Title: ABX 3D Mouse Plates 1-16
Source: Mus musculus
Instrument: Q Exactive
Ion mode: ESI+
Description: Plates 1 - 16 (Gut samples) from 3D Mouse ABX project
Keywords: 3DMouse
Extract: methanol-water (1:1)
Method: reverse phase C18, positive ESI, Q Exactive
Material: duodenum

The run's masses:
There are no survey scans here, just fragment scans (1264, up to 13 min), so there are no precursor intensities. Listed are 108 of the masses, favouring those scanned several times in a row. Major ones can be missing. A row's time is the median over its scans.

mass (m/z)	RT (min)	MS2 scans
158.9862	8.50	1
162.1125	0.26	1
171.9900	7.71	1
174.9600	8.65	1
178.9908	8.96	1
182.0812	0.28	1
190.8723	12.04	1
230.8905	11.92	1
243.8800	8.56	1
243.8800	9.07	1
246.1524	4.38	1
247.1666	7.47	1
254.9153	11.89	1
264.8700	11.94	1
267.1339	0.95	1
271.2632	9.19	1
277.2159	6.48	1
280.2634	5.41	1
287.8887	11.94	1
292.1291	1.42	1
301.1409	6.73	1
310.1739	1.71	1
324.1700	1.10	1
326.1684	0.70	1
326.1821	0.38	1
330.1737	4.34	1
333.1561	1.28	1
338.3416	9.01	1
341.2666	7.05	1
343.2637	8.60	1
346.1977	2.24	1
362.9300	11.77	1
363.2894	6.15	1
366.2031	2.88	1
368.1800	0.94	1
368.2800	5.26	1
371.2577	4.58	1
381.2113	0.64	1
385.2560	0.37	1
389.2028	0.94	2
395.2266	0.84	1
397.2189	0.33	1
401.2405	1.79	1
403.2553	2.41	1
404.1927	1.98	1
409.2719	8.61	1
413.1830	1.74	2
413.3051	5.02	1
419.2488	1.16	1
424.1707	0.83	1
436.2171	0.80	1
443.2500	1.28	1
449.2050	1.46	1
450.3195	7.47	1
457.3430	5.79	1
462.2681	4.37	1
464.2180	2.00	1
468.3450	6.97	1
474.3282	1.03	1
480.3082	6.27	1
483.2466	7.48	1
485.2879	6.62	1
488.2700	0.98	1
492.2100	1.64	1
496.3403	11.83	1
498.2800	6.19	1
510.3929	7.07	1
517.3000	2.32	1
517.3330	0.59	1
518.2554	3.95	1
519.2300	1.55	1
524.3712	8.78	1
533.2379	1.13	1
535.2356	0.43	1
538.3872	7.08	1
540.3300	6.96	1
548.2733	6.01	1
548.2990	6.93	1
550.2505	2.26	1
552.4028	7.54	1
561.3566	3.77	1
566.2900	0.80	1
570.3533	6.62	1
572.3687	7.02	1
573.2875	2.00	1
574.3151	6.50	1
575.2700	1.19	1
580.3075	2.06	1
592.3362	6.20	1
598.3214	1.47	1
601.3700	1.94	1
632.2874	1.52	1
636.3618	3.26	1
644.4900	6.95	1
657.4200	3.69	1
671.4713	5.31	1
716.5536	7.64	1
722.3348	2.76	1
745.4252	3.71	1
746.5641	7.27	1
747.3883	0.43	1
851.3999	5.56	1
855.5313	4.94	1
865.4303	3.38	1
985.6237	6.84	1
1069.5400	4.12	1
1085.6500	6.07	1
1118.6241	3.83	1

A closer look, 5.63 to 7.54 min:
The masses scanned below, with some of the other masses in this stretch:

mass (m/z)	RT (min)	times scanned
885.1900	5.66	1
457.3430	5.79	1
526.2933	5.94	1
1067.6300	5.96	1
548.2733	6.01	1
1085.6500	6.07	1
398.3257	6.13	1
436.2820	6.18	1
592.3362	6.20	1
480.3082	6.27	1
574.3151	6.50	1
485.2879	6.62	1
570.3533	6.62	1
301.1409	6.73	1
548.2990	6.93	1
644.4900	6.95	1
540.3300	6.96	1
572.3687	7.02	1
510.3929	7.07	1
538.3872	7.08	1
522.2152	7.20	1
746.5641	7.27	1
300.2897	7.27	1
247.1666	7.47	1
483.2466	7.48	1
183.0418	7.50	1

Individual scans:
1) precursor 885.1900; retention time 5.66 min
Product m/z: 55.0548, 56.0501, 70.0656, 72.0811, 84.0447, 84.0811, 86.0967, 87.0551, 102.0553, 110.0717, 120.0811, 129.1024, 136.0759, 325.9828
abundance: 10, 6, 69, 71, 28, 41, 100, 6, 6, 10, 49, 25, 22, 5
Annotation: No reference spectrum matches. No confident formula. Fragments with one fitting formula: 136.0759 C8H10NO+, 120.0811 C8H10N+, 110.0717 C5H8N3+, 102.0553 C4H8NO2+, 87.0551 C3H7N2O+, 86.0967 C5H12N+, 84.0811 C5H10N+, 84.0447 C4H6NO+, 72.0811 C4H10N+, 70.0656 C4H8N+, 56.0501 C3H6N+, 55.0548 C4H7+. Often a marker: 136.0759 (tyrosine immonium), 120.0811 (phenylalanine immonium), 86.0967 (leucine or isoleucine immonium); isomers are possible.

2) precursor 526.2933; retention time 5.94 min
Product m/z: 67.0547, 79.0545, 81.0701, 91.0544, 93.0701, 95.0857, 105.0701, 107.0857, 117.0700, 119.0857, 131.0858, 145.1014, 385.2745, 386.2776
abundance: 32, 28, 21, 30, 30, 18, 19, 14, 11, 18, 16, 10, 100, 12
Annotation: lysophosphatidylethanolamine; LPE 22:6; C27H44NO7P; [M+H]+.
Fragment ions: 385.2745 C25H37O3+ | 145.1014 C11H13+ | 131.0858 C10H11+ | 119.0857 C9H11+ | 117.0700 C9H9+ | 107.0857 C8H11+ | 105.0701 C8H9+ | 95.0857 C7H11+ | 93.0701 C7H9+ | 91.0544 C7H7+ | 81.0701 C6H9+ | 79.0545 C6H7+ | 67.0547 C5H7+

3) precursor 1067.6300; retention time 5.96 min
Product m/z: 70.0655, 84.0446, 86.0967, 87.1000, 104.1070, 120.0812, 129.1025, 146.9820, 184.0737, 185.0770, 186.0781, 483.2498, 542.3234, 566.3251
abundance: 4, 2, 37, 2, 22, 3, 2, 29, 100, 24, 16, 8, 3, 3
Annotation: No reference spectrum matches. No confident formula. Fragments with one fitting formula: 104.1070 C5H14NO+, 86.0967 C5H12N+. Often a marker: 104.1070 (choline); isomers are possible.

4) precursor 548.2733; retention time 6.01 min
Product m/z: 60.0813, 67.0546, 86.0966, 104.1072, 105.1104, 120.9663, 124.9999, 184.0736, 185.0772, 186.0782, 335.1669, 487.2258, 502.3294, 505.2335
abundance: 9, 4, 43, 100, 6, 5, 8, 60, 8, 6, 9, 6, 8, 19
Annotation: Comes out with scan 2, and together they fit one molecule, C27H44NO7P, as [M+H]+ there and [M+Na]+ here. Probably LPE 22:6, C27H44NO7P, as [M+Na]+. A better scan would help confirm this. (p = 0.74).
Fragment ions: 505.2335 C25H39NaO7P+ (loss of C2H5N) | 104.1072 C5H14NO+ | 86.0966 C5H12N+ | 67.0546 C5H7+ | 60.0813 C3H10N+

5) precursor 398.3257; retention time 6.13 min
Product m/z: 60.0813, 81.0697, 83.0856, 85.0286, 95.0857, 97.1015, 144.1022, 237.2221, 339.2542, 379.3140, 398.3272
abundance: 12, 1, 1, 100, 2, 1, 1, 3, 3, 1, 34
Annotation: acylcarnitine; CAR 16:1; C23H43NO4; [M+H]+. The chain is known only by its carbons and double bonds.
Fragment ions: 398.3272 precursor | 85.0286 C4H5O2+ | 60.0813 C3H10N+

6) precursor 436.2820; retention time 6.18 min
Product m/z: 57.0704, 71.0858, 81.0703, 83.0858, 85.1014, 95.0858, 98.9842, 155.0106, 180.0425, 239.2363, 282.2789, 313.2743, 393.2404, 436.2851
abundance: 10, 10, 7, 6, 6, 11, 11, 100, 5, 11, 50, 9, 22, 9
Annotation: Comes out with scan 5, and the two masses fit one molecule, C23H43NO4, as [M+H]+ there and [M+K]+ here. Going by this scan only: Ion formula C21H43NO6P+; adduct and structure open. (p = 0.95).
Fragment ions: 436.2851 precursor | 393.2404 C19H38O6P+ (loss of C2H5N) | 313.2743 C19H37O3+ | 282.2789 C18H36NO+ | 239.2363 C16H31O+ | 180.0425 C5H11NO4P+ | 155.0106 C3H8O5P+ | 98.9842 H4O4P+ | 95.0858 C7H11+ | 85.1014 C6H13+ | 83.0858 C6H11+ | 81.0703 C6H9+ | 71.0858 C5H11+ | 57.0704 C4H9+

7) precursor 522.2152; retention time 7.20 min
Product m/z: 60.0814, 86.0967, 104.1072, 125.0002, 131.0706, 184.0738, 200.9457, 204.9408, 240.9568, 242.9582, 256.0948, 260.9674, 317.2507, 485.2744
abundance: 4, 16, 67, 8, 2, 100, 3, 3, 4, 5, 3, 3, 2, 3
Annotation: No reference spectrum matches. No confident formula. Fragments with one fitting formula: 104.1072 C5H14NO+, 86.0967 C5H12N+. Often a marker: 104.1072 (choline); isomers are possible.

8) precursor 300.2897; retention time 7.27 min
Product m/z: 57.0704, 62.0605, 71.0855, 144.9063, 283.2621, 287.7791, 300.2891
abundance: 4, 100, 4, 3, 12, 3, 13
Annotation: Lipid: NAE 16:0 (C18H37NO2, [M+H]+). The spectrum gives chain length, not branching or attachment site.
Fragment ions: 300.2891 precursor | 71.0855 C5H11+ | 62.0605 C2H8NO+ | 57.0704 C4H9+

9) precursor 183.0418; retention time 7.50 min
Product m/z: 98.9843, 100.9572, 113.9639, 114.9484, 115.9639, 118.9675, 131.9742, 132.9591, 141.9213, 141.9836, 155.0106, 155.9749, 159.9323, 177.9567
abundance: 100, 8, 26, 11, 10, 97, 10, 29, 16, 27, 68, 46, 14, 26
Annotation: Likely formula C5H11O5P ([M+H]+, ion C5H12O5P+). Much of the strong signal is not assigned to this ion.

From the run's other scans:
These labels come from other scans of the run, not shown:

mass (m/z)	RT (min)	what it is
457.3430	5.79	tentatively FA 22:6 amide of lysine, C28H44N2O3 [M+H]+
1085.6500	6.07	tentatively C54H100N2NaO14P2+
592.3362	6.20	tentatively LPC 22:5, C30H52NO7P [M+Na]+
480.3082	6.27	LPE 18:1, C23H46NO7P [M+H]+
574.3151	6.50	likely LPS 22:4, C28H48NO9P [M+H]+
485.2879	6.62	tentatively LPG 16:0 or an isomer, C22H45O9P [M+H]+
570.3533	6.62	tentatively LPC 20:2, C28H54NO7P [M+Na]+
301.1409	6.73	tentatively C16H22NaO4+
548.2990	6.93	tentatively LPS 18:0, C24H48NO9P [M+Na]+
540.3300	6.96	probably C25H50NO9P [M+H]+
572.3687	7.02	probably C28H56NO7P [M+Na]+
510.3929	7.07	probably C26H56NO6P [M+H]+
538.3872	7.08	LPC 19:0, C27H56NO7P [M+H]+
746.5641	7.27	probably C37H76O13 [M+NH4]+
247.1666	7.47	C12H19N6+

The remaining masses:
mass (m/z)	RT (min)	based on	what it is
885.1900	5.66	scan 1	no label
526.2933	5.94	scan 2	LPE 22:6, C27H44NO7P [M+H]+
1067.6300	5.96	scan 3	no label
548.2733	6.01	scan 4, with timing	probably [M+Na]+ of the molecule that gives 526.2933 (LPE 22:6)
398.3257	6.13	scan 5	CAR 16:1, C23H43NO4 [M+H]+
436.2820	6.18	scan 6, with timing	C21H43NO6P+, though it may just be [M+K]+ of the molecule that gives 398.3257 (CAR 16:1)
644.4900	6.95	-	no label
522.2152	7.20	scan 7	no label
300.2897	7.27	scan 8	NAE 16:0, C18H37NO2 [M+H]+
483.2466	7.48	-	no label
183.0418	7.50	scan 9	probably C5H11O5P [M+H]+ (the spectrum may be mixed)

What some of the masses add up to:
- At 5.94 min, 2 masses probably come from one molecule, LPE 22:6 (C27H44NO7P): 526.2933 [M+H]+ and 548.2733 [M+Na]+.